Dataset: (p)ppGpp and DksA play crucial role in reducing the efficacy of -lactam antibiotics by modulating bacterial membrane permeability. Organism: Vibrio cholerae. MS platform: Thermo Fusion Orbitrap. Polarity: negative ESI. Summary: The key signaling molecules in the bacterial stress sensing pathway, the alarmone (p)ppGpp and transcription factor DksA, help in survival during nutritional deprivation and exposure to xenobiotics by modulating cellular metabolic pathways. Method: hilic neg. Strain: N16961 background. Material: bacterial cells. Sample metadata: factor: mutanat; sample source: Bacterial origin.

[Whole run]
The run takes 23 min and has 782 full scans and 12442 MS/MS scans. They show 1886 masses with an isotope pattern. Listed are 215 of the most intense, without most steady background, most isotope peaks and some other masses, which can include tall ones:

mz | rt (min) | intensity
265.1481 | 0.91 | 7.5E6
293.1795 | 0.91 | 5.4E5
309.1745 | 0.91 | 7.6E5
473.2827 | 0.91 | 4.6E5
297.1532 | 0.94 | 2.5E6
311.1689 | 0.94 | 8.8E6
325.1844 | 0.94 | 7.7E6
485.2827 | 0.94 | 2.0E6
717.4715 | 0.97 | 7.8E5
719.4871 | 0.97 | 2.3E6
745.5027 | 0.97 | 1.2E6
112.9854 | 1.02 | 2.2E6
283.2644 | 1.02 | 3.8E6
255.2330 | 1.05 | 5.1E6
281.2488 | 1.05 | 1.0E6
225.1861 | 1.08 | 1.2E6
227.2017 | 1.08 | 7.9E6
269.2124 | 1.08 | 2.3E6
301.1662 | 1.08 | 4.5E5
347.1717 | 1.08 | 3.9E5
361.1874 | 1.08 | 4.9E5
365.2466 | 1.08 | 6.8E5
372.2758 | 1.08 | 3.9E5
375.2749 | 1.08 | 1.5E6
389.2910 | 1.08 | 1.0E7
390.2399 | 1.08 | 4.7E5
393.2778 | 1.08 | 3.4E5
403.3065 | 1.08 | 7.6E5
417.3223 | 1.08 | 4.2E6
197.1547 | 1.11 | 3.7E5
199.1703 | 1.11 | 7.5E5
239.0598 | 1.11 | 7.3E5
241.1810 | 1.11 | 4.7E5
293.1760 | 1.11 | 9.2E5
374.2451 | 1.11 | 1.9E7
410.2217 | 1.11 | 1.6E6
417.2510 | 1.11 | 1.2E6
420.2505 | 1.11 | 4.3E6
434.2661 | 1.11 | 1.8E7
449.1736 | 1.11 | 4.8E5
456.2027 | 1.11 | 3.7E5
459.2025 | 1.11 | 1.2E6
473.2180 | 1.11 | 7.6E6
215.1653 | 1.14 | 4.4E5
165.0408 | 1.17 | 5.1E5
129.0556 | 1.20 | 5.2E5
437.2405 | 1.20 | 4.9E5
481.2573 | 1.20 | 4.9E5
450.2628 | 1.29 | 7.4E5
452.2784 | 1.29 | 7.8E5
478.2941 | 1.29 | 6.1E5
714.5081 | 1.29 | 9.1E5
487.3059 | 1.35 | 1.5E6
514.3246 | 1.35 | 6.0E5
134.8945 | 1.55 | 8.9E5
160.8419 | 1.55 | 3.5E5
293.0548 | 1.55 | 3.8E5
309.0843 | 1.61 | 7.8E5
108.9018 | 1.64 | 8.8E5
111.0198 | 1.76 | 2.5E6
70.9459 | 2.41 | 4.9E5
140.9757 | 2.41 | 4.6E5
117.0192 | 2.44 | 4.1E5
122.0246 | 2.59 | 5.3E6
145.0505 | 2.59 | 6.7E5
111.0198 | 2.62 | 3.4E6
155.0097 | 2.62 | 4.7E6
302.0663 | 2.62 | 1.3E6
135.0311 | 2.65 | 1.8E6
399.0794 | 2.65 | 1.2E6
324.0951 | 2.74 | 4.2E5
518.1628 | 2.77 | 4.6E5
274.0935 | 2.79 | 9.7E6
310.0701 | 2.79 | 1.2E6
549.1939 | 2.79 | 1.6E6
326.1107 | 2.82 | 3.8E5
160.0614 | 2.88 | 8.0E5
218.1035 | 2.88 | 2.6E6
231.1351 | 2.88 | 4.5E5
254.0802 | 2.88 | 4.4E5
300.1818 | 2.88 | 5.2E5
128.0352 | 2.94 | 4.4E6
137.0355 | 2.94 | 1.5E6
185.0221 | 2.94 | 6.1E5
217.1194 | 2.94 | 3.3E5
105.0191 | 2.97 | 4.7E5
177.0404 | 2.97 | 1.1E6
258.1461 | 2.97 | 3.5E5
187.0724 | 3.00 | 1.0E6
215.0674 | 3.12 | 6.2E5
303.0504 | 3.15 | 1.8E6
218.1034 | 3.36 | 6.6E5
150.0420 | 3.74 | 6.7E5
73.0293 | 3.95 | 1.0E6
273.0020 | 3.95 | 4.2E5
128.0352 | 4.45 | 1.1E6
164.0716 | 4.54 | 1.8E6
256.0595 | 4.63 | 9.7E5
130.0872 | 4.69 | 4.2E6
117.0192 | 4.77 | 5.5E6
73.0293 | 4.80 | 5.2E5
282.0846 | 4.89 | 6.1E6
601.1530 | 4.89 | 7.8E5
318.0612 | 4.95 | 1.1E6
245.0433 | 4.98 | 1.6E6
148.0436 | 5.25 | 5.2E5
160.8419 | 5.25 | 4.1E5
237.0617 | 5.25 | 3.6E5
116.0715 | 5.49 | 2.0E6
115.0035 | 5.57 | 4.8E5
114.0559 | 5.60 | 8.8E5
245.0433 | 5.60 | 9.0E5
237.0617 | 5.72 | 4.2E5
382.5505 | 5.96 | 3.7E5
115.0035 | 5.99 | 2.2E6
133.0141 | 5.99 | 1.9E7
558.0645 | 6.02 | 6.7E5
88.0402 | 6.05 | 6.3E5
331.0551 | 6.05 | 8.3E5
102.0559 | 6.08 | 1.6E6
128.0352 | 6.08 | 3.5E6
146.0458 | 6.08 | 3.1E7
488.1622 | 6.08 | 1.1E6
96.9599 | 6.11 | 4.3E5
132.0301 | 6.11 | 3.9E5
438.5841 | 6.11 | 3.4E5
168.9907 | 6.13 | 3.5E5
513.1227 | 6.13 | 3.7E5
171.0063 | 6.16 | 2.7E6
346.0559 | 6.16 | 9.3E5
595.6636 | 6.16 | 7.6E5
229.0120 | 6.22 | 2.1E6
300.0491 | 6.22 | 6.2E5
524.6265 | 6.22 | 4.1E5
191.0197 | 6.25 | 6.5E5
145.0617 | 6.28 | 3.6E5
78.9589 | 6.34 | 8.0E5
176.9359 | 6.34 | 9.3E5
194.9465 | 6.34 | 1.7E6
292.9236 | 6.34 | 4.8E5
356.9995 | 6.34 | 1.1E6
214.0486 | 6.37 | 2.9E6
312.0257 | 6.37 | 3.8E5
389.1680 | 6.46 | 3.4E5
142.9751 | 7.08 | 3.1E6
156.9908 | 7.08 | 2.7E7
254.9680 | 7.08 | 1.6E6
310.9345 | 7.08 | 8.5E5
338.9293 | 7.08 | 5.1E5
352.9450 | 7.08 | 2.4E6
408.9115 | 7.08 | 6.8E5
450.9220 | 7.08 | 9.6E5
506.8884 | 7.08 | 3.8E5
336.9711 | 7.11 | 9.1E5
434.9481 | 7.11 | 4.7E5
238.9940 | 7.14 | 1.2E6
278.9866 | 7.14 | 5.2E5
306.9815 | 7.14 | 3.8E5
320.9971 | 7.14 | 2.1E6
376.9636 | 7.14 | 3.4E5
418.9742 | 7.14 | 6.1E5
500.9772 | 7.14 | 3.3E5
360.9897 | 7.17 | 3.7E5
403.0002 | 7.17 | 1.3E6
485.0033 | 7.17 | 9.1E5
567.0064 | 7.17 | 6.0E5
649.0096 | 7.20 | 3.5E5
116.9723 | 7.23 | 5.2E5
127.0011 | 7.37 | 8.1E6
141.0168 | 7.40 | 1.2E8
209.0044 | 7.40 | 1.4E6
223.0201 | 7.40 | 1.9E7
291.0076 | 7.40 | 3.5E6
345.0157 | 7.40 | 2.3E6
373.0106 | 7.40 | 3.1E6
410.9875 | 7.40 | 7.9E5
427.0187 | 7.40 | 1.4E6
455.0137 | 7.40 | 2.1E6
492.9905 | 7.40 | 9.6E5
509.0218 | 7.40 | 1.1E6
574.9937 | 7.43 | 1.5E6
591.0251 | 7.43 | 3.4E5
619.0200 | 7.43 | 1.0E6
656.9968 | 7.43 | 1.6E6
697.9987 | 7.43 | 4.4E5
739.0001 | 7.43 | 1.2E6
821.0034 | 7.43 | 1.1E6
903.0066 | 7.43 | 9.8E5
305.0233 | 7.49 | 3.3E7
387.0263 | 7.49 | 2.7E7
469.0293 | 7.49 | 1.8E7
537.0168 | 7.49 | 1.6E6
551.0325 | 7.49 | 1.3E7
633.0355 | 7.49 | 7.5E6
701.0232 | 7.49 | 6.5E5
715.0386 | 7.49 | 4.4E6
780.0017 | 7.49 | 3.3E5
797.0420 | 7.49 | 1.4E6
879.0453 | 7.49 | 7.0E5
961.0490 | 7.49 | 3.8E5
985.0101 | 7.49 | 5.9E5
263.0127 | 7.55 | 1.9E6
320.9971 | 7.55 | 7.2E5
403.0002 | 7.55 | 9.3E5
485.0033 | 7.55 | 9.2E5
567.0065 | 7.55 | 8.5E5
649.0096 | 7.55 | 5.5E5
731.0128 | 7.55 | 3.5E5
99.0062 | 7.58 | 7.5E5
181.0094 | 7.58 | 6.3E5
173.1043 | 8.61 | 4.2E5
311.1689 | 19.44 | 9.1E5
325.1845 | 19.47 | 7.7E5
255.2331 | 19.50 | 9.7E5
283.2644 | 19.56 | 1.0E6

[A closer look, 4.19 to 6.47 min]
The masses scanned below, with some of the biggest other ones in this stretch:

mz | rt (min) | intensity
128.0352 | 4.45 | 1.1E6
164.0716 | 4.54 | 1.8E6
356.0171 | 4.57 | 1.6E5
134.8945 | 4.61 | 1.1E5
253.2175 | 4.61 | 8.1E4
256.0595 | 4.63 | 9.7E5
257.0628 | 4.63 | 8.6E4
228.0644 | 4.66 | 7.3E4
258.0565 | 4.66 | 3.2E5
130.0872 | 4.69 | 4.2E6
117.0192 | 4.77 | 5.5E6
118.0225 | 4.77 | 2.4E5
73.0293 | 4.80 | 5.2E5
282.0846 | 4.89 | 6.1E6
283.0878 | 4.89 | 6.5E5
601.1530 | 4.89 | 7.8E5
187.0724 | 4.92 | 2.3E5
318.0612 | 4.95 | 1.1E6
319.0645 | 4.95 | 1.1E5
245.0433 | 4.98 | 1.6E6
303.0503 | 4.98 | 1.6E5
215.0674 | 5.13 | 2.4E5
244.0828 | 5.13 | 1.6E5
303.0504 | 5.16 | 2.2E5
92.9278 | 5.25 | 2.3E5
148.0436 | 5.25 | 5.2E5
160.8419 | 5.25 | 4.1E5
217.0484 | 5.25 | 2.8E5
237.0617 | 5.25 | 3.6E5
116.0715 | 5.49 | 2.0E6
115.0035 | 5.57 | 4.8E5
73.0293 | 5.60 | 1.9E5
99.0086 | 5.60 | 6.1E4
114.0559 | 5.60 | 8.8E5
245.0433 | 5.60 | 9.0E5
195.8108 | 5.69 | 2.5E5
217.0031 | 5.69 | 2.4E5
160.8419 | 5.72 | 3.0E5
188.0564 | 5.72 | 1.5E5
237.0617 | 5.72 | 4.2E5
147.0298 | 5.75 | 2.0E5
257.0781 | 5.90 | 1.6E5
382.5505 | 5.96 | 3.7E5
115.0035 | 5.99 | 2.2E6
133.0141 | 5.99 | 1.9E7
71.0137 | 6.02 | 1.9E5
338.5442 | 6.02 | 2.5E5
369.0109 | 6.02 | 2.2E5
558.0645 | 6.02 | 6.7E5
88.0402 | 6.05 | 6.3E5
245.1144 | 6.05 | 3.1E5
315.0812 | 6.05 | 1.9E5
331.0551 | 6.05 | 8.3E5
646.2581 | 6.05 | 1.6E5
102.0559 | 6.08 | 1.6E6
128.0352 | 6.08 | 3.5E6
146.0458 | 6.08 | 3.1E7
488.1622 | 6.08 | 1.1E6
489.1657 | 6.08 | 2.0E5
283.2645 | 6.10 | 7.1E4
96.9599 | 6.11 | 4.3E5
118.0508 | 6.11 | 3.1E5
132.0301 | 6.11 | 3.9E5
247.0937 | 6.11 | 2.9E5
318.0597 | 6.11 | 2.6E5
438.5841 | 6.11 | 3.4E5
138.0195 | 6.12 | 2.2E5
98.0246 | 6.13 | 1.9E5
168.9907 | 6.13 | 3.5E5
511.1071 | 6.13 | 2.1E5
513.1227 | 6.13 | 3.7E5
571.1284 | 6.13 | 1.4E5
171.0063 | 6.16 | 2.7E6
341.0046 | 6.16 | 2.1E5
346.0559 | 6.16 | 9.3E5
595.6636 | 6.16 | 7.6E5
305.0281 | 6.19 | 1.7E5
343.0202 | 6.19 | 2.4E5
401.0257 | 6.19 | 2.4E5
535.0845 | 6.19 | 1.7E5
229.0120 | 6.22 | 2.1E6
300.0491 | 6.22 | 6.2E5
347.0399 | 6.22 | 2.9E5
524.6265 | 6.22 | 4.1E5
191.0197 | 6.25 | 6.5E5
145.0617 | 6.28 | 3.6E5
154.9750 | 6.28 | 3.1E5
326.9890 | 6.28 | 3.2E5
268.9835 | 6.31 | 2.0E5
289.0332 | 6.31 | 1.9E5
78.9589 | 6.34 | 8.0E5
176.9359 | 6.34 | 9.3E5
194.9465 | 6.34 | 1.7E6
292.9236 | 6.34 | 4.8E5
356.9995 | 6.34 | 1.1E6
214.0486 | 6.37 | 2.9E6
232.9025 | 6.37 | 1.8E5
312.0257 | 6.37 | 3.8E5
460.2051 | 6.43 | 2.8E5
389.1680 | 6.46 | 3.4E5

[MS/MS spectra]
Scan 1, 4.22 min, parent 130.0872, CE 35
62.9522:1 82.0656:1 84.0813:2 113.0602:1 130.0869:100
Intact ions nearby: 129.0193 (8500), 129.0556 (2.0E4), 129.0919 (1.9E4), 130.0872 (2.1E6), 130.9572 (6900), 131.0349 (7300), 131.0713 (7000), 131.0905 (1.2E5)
Composition C6H12NO2-; not identified further. May be an in-source fragment. (p = 1.00).
Fragment ions: 82.0656 = C5H8N- (CH4O2 lost); 84.0813 = C5H10N- (CH2O2 lost); 113.0602 = C6H9O2- (NH3 lost); 130.0869 = C6H12NO2- (precursor)

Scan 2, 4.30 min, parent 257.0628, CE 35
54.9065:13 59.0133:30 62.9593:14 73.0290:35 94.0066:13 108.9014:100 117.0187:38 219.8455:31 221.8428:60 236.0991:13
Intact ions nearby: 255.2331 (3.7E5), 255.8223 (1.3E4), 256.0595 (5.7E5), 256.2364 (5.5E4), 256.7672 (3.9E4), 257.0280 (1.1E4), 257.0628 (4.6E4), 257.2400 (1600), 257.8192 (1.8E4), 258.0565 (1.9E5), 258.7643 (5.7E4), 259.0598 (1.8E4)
Composition C8H15ClNO6-; not identified further. The selected precursor is its M+1 isotope peak. The spectrum may be mixed.

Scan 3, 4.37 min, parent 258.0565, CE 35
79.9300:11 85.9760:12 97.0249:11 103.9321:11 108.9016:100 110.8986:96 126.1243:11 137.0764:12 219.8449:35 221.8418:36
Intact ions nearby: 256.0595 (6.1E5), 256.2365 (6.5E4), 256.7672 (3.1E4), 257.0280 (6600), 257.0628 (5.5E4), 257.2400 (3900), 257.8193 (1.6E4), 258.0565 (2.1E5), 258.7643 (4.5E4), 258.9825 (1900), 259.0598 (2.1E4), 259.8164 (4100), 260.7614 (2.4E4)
Composition C8H15ClNO6-; not identified further. The selected precursor is its M+2 isotope peak.

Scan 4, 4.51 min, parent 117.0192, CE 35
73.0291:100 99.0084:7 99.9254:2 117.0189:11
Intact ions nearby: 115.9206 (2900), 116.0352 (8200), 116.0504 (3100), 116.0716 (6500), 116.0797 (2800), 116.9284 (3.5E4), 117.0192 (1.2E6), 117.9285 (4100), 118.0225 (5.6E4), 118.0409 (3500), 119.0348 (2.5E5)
Likely Succinic acid, O=C(O)CCC(=O)O (C4H6O4, [M-H]-). (p = 0.72).
Fragment ions: 73.0291 = C3H5O2- (CO2 lost); 99.0084 = C4H3O3- (H2O lost); 117.0189 = C4H5O4- (precursor)
Structure candidates for C4H6O4 [M-H]-, most likely first: 72% Succinic acid, O=C(O)CCC(=O)O; 28% none of these

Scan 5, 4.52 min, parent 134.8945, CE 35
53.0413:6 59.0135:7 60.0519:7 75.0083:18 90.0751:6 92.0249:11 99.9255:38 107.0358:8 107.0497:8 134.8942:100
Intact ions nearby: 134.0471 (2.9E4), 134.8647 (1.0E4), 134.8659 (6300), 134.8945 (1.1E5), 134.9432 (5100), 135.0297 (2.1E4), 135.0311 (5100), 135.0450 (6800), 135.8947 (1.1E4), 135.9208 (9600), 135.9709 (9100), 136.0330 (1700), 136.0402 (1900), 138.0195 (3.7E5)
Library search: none. No confident formula.

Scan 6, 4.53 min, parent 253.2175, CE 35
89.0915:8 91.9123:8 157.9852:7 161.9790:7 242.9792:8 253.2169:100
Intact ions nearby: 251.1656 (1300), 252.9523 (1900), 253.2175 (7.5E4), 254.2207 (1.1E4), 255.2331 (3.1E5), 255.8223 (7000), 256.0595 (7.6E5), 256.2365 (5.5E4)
Tentative composition C16H29O2-.

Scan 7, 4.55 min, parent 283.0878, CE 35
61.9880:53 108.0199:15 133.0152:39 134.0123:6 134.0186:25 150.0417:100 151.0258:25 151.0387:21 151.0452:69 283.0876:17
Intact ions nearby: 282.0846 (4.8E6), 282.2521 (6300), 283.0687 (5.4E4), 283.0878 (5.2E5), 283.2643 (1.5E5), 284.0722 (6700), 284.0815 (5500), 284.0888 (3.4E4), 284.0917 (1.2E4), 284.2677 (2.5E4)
Composition C10H12N5O5-; not identified further. The selected precursor is its M+1 isotope peak. (p = 0.97)

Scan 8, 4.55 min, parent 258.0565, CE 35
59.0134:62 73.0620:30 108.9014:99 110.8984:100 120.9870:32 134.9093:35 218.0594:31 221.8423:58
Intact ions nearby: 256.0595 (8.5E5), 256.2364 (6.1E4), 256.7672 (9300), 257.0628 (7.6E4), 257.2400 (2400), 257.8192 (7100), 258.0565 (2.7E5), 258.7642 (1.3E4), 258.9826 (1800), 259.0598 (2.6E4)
Composition C8H15ClNO6-; not identified further. The selected precursor is its M+2 isotope peak.

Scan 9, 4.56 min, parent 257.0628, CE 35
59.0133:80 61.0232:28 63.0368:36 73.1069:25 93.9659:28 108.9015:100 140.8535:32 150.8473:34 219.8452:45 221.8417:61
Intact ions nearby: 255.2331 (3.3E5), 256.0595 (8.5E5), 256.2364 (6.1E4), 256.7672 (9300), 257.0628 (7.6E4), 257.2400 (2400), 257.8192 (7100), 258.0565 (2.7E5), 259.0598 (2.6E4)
Composition C8H15ClNO6-; not identified further. The selected precursor is its M+1 isotope peak.

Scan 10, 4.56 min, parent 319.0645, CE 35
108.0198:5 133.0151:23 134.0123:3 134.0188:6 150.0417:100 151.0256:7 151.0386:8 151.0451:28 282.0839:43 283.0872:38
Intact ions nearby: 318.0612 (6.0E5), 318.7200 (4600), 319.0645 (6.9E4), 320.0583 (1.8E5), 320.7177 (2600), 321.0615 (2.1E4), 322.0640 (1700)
Likely Guanosine, Nc1nc2c(ncn2C2OC(CO)C(O)C2O)c(=O)[nH]1 (C10H13N5O5, [M+Cl]-). The selected precursor is its M+1 isotope peak. (p = 0.81)

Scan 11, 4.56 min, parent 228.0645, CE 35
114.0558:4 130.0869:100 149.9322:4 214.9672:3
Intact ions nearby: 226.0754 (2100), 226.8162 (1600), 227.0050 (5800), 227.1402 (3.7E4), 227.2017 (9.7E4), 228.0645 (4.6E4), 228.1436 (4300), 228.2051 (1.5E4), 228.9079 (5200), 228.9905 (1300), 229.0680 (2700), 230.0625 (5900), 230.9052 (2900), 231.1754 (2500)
Tentative composition C6H15NO6P-. (p = 0.53).
Fragment ions: 130.0869 = C6H12NO2- (H3PO4 lost)

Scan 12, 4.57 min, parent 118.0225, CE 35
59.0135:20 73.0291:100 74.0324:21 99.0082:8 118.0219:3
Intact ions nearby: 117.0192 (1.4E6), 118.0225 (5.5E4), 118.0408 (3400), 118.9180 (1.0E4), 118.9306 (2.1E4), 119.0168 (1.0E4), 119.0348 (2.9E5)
Likely Succinic acid, O=C(O)CCC(=O)O (C4H6O4, [M-H]-). The selected precursor is its M+1 isotope peak. (p = 0.82)

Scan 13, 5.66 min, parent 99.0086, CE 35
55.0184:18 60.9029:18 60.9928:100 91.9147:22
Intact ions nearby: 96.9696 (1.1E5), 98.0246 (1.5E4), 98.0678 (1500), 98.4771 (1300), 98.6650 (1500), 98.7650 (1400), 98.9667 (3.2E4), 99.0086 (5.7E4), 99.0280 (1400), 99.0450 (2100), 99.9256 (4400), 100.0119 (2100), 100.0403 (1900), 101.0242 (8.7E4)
Composition C4H3O3-; not identified further. (p = 0.96).
Fragment ions: 55.0184 = C3H3O- (CO2 lost); 60.9928 = CHO3- (C3H2 lost)
Structure candidates for C4H4O3 [M-H]-, most likely first: 25% Succinic anhydride, O=C1CCC(=O)O1; 75% none of these

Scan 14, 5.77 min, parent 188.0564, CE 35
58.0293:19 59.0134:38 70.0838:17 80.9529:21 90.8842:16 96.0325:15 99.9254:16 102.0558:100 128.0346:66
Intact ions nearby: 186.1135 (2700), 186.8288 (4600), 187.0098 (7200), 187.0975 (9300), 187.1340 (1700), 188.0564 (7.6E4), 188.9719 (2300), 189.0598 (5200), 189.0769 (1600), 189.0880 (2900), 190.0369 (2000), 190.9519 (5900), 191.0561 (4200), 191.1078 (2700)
Composition C7H10NO5-; not identified further. (p = 1.00).
Fragment ions: 58.0293 = C2H4NO- (C5H6O4 lost); 59.0134 = C2H3O2- (C5H7NO3 lost); 102.0558 = C4H8NO2- (C3H2O3 lost); 128.0346 = C5H6NO3- (C2H4O2 lost)

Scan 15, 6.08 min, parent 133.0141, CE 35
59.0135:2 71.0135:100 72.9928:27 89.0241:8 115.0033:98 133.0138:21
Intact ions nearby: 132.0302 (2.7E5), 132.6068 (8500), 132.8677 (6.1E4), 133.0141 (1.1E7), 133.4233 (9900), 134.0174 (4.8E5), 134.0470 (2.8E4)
Composition C4H5O5-; not identified further. (p = 1.00).
Fragment ions: 71.0135 = C3H3O2- (CH2O3 lost); 72.9928 = C2HO3- (C2H4O2 lost); 89.0241 = C3H5O3- (CO2 lost); 115.0033 = C4H3O4- (H2O lost); 133.0138 = C4H5O5- (precursor)

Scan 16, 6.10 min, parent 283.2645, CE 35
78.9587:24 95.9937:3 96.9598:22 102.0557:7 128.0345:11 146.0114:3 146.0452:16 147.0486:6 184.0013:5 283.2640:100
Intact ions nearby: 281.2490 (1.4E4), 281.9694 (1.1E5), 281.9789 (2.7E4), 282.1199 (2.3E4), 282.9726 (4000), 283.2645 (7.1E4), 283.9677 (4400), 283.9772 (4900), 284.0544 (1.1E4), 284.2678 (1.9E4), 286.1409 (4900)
Ion C18H35O2-, likely [M-H]- of C18H36O2; structure open.

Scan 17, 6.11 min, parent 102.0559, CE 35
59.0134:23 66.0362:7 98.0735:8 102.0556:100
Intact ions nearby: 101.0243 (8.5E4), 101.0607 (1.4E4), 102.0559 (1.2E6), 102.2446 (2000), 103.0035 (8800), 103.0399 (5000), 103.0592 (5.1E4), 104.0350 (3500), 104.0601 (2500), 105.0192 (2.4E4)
Tentative composition C4H8NO2-. May be an in-source fragment. (p = 0.89).
Fragment ions: 59.0134 = C2H3O2- (C2H5N lost); 102.0556 = C4H8NO2- (precursor)

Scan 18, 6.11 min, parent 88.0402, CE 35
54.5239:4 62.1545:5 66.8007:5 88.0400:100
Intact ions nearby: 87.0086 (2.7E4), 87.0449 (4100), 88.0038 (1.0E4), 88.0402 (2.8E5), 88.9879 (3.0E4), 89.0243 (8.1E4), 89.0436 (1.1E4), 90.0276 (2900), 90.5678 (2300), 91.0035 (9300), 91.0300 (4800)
Tentative composition C3H6NO2-. May be an in-source fragment.

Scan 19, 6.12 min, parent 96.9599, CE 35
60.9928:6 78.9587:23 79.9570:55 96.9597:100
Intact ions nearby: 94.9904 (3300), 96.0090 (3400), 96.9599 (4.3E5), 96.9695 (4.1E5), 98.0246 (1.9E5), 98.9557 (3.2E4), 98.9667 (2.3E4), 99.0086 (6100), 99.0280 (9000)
Reads as inorganic or metal-containing ion. A better scan would help confirm this. (p = 0.78)

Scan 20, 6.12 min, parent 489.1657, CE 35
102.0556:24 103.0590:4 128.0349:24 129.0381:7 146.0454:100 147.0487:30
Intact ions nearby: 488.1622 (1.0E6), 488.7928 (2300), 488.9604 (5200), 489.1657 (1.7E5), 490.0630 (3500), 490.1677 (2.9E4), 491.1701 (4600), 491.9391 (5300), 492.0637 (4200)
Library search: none. No confident formula.

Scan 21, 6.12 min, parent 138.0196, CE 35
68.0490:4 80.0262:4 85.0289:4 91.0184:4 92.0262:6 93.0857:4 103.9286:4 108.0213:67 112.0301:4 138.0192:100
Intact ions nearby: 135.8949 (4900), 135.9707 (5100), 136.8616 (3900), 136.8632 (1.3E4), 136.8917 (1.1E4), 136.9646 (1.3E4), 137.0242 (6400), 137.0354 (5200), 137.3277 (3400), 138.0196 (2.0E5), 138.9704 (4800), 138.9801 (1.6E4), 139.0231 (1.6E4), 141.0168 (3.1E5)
Ion C6H4NO3-, likely [M-H]- of C6H5NO3; structure open.

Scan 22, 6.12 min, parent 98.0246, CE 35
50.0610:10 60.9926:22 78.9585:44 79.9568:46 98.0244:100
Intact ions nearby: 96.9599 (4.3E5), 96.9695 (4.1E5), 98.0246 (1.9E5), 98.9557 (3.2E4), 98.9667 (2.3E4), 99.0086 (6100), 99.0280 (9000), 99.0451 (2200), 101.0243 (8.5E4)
Composition C4H4NO2-; not identified further. May be an in-source fragment.

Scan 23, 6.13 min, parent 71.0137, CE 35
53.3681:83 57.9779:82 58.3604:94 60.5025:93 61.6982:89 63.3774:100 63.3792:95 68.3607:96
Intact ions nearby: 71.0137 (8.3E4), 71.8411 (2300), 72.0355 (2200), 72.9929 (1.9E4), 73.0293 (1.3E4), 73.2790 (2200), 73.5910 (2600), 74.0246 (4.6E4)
Appears at about the same time as scan 15, which has this ion among its fragments, so it may be a piece formed before the scan. Without that clue: Composition C3H3O2-; not identified further. May be an in-source fragment. Much of the strong signal is not assigned to this ion.

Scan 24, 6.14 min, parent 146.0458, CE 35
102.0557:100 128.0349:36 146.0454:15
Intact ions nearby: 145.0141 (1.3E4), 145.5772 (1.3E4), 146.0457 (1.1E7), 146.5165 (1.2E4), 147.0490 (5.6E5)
C5H9NO4, seen as [M-H]-; assigned to glutamic acid, NC(CCC(=O)O)C(=O)O. (p = 0.96).
Fragment ions: 102.0557 = C4H8NO2- (CO2 lost); 128.0349 = C5H6NO3- (H2O lost); 146.0454 = C5H8NO4- (precursor)
Structure candidates for C5H9NO4 [M-H]-, most likely first: 96% glutamic acid, NC(CCC(=O)O)C(=O)O; 4% none of these

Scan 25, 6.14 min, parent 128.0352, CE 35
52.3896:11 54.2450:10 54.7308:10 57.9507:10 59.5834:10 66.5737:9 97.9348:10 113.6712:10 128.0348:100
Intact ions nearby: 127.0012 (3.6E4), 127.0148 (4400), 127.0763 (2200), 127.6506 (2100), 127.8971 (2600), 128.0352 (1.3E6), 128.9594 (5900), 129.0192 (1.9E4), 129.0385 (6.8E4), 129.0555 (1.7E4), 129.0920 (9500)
Appears at about the same time as scan 24, whose fragments include this mass, so it may be a piece formed before the scan. Without that clue: Composition C5H6NO3-; not identified further. Another ion of the same compound would help confirm this.

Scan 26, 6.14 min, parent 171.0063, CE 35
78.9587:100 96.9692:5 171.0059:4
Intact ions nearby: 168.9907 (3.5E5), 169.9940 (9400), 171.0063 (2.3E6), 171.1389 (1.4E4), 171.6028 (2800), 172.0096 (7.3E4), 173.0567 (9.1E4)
[M-H]- of C3H9O6P; best candidate, uncertain: Glycerol 3-phosphate, O=P(O)(O)OCC(O)CO. (p = 0.53).
Fragment ions: 78.9587 = O3P- (C3H8O3 lost); 96.9692 = H2O4P- (C3H6O2 lost); 171.0059 = C3H8O6P- (precursor)
Structure candidates for C3H9O6P [M-H]-, most likely first: 53% Glycerol 3-phosphate, O=P(O)(O)OCC(O)CO; 23% Glycerol 2-phosphate, O=P(O)(O)OC(CO)CO; 24% none of these

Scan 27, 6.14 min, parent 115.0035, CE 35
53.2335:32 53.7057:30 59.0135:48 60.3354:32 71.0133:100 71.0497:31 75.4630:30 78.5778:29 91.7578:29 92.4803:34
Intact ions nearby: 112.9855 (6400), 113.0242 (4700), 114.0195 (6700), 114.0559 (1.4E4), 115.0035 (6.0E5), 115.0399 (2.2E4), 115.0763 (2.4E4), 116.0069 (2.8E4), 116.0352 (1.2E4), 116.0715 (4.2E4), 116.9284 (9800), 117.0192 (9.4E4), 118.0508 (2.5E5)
Appears at about the same time as scan 15, whose fragments include this mass, so it may be a piece formed before the scan. From this scan alone: [M-H]- of C4H4O4; best candidate, uncertain: Fumaric acid, O=C(O)C=CC(=O)O. Much of the strong signal is not assigned to this ion.

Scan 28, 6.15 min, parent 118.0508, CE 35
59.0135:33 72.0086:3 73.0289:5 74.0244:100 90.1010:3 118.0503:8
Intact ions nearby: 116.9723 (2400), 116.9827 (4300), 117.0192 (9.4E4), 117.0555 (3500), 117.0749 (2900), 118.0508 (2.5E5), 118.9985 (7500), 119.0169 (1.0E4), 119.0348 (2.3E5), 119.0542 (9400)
Composition C4H8NO3-; not identified further. (p = 1.00).
Fragment ions: 59.0135 = C2H3O2- (C2H5NO lost); 73.0289 = C3H5O2- (CH3NO lost); 74.0244 = C2H4NO2- (C2H4O lost); 118.0503 = C4H8NO3- (precursor)

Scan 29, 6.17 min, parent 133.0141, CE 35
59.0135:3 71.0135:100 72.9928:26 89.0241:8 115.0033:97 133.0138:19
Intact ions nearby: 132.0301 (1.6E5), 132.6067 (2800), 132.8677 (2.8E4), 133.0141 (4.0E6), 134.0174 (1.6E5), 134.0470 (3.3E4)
Composition C4H5O5-; not identified further. (p = 1.00).
Fragment ions: 71.0135 = C3H3O2- (CH2O3 lost); 72.9928 = C2HO3- (C2H4O2 lost); 89.0241 = C3H5O3- (CO2 lost); 115.0033 = C4H3O4- (H2O lost); 133.0138 = C4H5O5- (precursor)

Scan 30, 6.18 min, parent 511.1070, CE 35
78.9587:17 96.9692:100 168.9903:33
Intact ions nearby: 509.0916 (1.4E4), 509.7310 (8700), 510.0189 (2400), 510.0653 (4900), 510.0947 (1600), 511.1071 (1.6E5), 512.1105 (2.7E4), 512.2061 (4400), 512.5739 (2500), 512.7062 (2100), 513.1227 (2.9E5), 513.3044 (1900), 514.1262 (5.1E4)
Ion C15H28O17P-, likely [M-H]- of C15H29O17P; structure open. (p = 0.75).
Fragment ions: 78.9587 = O3P-; 96.9692 = H2O4P-; 168.9903 = C3H6O6P-

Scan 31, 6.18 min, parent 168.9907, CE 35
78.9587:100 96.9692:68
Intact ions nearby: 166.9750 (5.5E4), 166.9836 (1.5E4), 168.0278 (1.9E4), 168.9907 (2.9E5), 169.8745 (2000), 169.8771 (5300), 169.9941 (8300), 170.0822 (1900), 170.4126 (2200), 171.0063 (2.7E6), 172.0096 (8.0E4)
Comes out with scan 30, which has this ion among its fragments, so it may be a piece broken off in the ion source. From this scan alone: [M-H]- of C3H7O6P; best candidate, uncertain: Glyceraldehyde 3-phosphate, O=CC(O)COP(=O)(O)O. (p = 0.61).
Fragment ions: 78.9587 = O3P- (C3H6O3 lost); 96.9692 = H2O4P- (C3H4O2 lost)
Structure candidates for C3H7O6P [M-H]-, most likely first: 61% Glyceraldehyde 3-phosphate, O=CC(O)COP(=O)(O)O; 39% none of these

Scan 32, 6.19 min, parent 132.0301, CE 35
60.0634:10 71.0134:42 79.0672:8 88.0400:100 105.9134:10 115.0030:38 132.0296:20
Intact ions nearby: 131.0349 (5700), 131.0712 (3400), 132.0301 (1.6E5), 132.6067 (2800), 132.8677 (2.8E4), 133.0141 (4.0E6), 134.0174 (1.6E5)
C4H7NO4, seen as [M-H]-; assigned to Aspartic acid, NC(CC(=O)O)C(=O)O. (p = 0.95).
Fragment ions: 71.0134 = C3H3O2- (CH3NO2 lost); 88.0400 = C3H6NO2- (CO2 lost); 115.0030 = C4H3O4- (NH3 lost); 132.0296 = C4H6NO4- (precursor)
Structure candidates for C4H7NO4 [M-H]-, most likely first: 95% Aspartic acid, NC(CC(=O)O)C(=O)O; 5% none of these

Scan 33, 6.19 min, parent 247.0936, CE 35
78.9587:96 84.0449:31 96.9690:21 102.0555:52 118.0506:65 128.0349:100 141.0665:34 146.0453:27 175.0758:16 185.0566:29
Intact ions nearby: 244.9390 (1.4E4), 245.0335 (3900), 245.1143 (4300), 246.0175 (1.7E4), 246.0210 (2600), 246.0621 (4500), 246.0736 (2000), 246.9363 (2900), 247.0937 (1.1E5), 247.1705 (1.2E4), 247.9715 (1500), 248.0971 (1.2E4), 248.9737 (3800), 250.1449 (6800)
Composition C9H15N2O6-; not identified further. (p = 1.00).
Fragment ions: 84.0449 = C4H6NO- (C5H9NO5 lost); 102.0555 = C4H8NO2- (C5H7NO4 lost); 118.0506 = C4H8NO3- (C5H7NO3 lost); 128.0349 = C5H6NO3- (C4H9NO3 lost); 141.0665 = C6H9N2O2- (C3H6O4 lost); 146.0453 = C5H8NO4- (C4H7NO2 lost); 185.0566 = C7H9N2O4- (C2H6O2 lost)

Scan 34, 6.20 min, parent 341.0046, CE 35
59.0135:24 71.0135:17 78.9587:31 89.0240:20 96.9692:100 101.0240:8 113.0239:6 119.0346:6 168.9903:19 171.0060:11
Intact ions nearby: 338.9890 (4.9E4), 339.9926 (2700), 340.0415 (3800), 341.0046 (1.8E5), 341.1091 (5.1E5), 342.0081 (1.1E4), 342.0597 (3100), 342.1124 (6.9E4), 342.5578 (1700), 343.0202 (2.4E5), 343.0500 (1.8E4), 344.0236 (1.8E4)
Ion C6H15O12P2-, likely [M-H]- of C6H16O12P2; structure open. (p = 0.83) The spectrum may be mixed.
Fragment ions: 59.0135 = C2H3O2-; 71.0135 = C3H3O2-; 78.9587 = O3P-; 89.0240 = C3H5O3-; 96.9692 = H2O4P-; 101.0240 = C4H5O3-; 113.0239 = C5H5O3-; 119.0346 = C4H7O4-; 168.9903 = C3H6O6P- (C3H9O6P lost); 171.0060 = C3H8O6P- (C3H7O6P lost)
Structure candidates for C6H16O12P2 [M-H]-, most likely first: 14% 1,6-di-o-phosphono-mannitol, O=P(O)(O)OCC(O)C(O)C(O)C(O)COP(=O)(O)O; 7% O=P(O)(O)OCC(O)C(O)C(O)C(O)C(O)P(=O)(O)O (in silico); 3% O=P(O)(O)OCC(O)C(O)C(O)(CO)COP(=O)(O)O (in silico); 76% none of these

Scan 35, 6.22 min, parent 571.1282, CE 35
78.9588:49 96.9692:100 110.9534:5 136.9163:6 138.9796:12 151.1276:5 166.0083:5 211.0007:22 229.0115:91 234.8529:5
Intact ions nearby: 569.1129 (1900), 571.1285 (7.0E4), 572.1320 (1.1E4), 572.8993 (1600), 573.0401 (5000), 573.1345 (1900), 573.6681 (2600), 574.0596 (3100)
Tentative composition C17H32O19P-. Another ion of the same compound would help confirm this. (p = 0.85).
Fragment ions: 78.9588 = O3P-; 96.9692 = H2O4P-; 138.9796 = C2H4O5P-; 211.0007 = C5H8O7P-; 229.0115 = C5H10O8P-

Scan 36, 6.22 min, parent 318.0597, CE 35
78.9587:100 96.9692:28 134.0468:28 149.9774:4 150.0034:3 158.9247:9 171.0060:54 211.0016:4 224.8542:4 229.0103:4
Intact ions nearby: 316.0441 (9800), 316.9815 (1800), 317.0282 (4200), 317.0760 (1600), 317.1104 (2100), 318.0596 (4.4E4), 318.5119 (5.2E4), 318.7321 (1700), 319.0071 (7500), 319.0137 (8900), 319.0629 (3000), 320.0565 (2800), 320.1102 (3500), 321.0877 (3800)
Ion C8H17NO10P-, likely [M-H]- of C8H18NO10P; structure open. (p = 0.94).
Fragment ions: 78.9587 = O3P-; 96.9692 = H2O4P-; 171.0060 = C3H8O6P- (C5H9NO4 lost); 229.0103 = C5H10O8P- (C3H7NO2 lost)

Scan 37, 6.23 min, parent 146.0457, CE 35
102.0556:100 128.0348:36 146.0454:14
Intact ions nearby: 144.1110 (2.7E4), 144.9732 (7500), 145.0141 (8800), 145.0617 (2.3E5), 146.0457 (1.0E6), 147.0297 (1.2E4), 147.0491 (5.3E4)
Composition C5H8NO4-; not identified further. (p = 1.00).
Fragment ions: 102.0556 = C4H8NO2- (CO2 lost); 128.0348 = C5H6NO3- (H2O lost); 146.0454 = C5H8NO4- (precursor)

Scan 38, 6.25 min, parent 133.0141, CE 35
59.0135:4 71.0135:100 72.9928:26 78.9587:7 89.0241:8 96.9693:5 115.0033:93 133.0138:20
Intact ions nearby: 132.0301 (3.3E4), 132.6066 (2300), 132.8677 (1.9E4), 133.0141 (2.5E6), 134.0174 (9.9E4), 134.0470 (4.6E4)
Composition C4H5O5-; not identified further. (p = 1.00).
Fragment ions: 71.0135 = C3H3O2- (CH2O3 lost); 72.9928 = C2HO3- (C2H4O2 lost); 89.0241 = C3H5O3- (CO2 lost); 115.0033 = C4H3O4- (H2O lost); 133.0138 = C4H5O5- (precursor)

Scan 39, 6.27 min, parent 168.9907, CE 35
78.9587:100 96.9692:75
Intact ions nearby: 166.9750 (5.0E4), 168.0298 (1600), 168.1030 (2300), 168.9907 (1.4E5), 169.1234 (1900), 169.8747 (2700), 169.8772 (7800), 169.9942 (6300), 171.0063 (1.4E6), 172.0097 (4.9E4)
Appears at about the same time as scan 30, which has this ion among its fragments, so it may be a piece formed before the scan. From this scan alone: Composition C3H6O6P-; not identified further. (p = 1.00).
Fragment ions: 78.9587 = O3P- (C3H6O3 lost); 96.9692 = H2O4P- (C3H4O2 lost)

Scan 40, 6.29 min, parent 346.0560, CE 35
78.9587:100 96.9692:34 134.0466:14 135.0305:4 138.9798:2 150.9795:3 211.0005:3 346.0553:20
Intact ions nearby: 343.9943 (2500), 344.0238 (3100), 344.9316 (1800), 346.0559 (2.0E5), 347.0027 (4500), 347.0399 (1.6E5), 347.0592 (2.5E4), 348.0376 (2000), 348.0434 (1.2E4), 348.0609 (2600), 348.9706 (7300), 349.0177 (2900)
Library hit: adenosine 5'-monophosphate; C10H14N5O7P; [M-H]-; Nc1ncnc2c1ncn2C1OC(COP(=O)(O)O)C(O)C1O. The isomer 2'-Deoxyguanosine 5'-monophosphate (Nc1nc(=O)c2ncn(C3CC(O)C(COP(=O)(O)O)O3)c2[nH]1) fits about as well.
Fragment ions: 78.9587 = O3P-; 96.9692 = H2O4P-; 134.0466 = C5H4N5-; 138.9798 = C2H4O5P-; 150.9795 = C3H4O5P- (C7H9N5O2 lost); 211.0005 = C5H8O7P- (C5H5N5 lost); 346.0553 = C10H13N5O7P- (precursor)

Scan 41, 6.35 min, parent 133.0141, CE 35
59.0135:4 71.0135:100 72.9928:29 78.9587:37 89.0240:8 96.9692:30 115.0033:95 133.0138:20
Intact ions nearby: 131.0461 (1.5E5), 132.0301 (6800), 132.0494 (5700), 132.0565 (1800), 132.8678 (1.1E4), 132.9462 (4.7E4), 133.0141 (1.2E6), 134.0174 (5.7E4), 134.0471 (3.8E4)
Composition C4H5O5-; not identified further. (p = 1.00).
Fragment ions: 59.0135 = C2H3O2- (C2H2O3 lost); 71.0135 = C3H3O2- (CH2O3 lost); 72.9928 = C2HO3- (C2H4O2 lost); 89.0240 = C3H5O3- (CO2 lost); 115.0033 = C4H3O4- (H2O lost); 133.0138 = C4H5O5- (precursor)

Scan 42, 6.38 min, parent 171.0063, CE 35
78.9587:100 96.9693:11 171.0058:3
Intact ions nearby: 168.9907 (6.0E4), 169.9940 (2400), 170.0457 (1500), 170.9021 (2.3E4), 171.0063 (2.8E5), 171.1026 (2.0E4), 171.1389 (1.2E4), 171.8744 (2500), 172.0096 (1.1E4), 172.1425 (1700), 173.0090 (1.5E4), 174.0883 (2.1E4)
Composition C3H8O6P-; not identified further. (p = 1.00).
Fragment ions: 78.9587 = O3P- (C3H8O3 lost); 96.9693 = H2O4P- (C3H6O2 lost); 171.0058 = C3H8O6P- (precursor)

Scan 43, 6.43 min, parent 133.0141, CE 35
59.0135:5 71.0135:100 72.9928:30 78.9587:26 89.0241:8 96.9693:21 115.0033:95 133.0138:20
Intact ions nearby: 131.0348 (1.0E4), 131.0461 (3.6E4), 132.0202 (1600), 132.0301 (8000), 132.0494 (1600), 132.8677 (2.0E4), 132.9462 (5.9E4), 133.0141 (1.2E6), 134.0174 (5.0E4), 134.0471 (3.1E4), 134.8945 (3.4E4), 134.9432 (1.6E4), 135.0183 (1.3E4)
Composition C4H5O5-; not identified further. (p = 1.00).
Fragment ions: 59.0135 = C2H3O2- (C2H2O3 lost); 71.0135 = C3H3O2- (CH2O3 lost); 72.9928 = C2HO3- (C2H4O2 lost); 89.0241 = C3H5O3- (CO2 lost); 115.0033 = C4H3O4- (H2O lost); 133.0138 = C4H5O5- (precursor)

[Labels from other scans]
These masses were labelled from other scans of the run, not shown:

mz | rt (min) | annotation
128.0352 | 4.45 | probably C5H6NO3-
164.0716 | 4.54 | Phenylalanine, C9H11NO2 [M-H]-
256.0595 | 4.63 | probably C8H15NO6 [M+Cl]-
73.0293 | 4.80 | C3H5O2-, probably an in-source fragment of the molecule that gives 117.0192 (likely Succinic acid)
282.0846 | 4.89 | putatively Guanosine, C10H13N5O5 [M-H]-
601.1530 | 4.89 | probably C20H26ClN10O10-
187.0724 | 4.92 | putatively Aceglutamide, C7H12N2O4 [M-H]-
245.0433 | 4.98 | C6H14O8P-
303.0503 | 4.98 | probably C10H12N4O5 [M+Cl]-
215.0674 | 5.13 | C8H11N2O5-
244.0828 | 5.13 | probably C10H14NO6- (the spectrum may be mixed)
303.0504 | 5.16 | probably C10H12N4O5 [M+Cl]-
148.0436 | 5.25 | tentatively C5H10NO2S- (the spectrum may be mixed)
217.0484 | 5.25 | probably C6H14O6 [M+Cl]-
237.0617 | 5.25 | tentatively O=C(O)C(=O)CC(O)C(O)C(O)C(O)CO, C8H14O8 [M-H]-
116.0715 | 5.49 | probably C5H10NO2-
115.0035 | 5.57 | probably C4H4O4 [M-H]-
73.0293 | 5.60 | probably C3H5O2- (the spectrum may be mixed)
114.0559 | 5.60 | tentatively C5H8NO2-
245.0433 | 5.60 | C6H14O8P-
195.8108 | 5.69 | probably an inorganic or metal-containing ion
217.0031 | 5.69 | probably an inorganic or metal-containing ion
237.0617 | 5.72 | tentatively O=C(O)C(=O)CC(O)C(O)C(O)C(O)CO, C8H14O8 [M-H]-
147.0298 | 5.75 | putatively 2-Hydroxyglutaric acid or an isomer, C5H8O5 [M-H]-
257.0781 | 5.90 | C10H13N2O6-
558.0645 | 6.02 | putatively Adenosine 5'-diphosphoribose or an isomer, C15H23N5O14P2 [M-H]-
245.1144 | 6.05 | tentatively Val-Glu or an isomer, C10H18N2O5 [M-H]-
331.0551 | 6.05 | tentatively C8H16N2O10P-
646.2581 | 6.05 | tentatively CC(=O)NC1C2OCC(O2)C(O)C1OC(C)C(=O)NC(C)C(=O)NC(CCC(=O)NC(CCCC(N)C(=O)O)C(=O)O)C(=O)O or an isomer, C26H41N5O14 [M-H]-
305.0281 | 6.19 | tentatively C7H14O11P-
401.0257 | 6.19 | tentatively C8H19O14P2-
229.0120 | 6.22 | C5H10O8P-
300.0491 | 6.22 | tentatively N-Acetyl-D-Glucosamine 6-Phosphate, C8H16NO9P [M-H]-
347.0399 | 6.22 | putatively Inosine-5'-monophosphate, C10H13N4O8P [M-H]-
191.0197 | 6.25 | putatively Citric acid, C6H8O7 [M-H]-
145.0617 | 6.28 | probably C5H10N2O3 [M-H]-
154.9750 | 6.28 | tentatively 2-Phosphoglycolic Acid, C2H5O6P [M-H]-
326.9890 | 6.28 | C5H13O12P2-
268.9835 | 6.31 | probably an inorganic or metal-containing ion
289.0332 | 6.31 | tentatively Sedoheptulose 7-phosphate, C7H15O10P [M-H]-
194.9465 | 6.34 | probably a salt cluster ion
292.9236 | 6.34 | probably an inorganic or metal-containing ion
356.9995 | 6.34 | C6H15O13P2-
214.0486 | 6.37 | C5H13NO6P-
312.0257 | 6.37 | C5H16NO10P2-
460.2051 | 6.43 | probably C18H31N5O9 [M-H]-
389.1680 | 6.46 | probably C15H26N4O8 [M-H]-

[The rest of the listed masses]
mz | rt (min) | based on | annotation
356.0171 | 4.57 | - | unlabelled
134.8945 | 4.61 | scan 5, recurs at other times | unlabelled (perhaps background, or a peak's tail)
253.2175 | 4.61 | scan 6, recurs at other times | tentatively C16H29O2- (perhaps background, or a peak's tail)
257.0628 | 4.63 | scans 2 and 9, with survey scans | probably an isotope peak of 256.0595
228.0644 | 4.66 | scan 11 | tentatively C6H15NO6P-
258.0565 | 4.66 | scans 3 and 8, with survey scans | probably an isotope peak of 256.0595
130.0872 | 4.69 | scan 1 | C6H12NO2-
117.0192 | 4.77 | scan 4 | likely Succinic acid, C4H6O4 [M-H]-
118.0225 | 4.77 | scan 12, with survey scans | probably an isotope peak of 117.0192
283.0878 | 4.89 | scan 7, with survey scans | probably an isotope peak of 282.0846
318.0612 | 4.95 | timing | probably [M+Cl]- of the molecule that gives 282.0846 (putatively Guanosine)
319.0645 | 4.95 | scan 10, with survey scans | probably an isotope peak of 318.0612
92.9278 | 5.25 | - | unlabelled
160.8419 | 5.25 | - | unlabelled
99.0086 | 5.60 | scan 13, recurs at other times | C4H3O3- (perhaps background, or a peak's tail)
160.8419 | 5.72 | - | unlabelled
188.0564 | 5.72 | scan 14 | C7H10NO5-
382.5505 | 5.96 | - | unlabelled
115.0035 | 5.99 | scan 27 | tentatively Fumaric acid, C4H4O4 [M-H]- (the spectrum may be mixed)
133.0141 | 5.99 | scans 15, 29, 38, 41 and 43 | C4H5O5-
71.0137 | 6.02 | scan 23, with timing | C3H3O2-, probably an in-source fragment of the molecule that gives 115.0035 (tentatively Fumaric acid)
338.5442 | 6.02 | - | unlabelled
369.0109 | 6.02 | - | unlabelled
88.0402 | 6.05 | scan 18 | tentatively C3H6NO2-
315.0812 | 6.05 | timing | probably [2M+Na-2H]- of the molecule that gives 146.0458 (glutamic acid)
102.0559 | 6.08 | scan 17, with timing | C4H8NO2-, probably an in-source fragment of the molecule that gives 146.0458 (glutamic acid)
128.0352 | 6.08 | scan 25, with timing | C5H6NO3-, probably an in-source fragment of the molecule that gives 146.0458 (glutamic acid)
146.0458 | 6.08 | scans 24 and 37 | glutamic acid, C5H9NO4 [M-H]-
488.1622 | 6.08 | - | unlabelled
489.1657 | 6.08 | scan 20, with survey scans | probably an isotope peak of 488.1622
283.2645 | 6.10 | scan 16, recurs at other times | probably C18H36O2 [M-H]- (perhaps background, or a peak's tail)
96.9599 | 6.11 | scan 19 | probably an inorganic or metal-containing ion
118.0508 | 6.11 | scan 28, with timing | C4H8NO3-, probably an in-source fragment of the molecule that gives 247.0937 (C9H15N2O6-)
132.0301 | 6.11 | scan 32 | Aspartic acid, C4H7NO4 [M-H]-
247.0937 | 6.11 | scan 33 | C9H15N2O6-
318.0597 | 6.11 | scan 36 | probably C8H18NO10P [M-H]-
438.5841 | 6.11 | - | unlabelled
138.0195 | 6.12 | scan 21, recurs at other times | probably C6H5NO3 [M-H]- (perhaps background, or a peak's tail)
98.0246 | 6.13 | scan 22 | probably C4H4NO2-
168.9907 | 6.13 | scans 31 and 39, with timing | tentatively Glyceraldehyde 3-phosphate, C3H7O6P [M-H]-, though it may just be an in-source fragment of the molecule that gives 511.1071 (C15H29O17P)
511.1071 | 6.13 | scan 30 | probably C15H29O17P [M-H]-
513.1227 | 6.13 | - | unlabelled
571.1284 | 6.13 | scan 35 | tentatively C17H32O19P-
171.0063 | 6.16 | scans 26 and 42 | tentatively Glycerol 3-phosphate, C3H9O6P [M-H]-
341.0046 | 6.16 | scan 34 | probably C6H16O12P2 [M-H]- (the spectrum may be mixed)
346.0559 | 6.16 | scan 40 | putatively adenosine 5'-monophosphate or an isomer, C10H14N5O7P [M-H]-
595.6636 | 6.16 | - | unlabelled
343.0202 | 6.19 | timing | probably [2M-H]- of the molecule that gives 171.0063 (tentatively Glycerol 3-phosphate)
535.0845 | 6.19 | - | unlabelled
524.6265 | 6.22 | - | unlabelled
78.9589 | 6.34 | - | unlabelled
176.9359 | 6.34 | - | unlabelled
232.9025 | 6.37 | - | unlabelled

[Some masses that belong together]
- At 4.77 min, 2 masses probably come from one molecule, likely Succinic acid (C4H6O4): 117.0192 [M-H]- and 73.0293 fragment.
- At 4.89 min, 2 masses probably come from one molecule, putatively Guanosine (C10H13N5O5): 282.0846 [M-H]- and 318.0612 [M+Cl]-.
- At 5.99 min, 2 masses probably come from one molecule, tentatively Fumaric acid (C4H4O4): 115.0035 [M-H]- and 71.0137 fragment.
- At 6.08 min, 4 masses probably come from one molecule, glutamic acid (C5H9NO4): 146.0458 [M-H]-, 315.0812 [2M+Na-2H]-, 102.0559 fragment and 128.0352 fragment.
- At 6.16 min, 2 masses probably come from one molecule, tentatively Glycerol 3-phosphate (C3H9O6P): 171.0063 [M-H]- and 343.0202 [2M-H]-.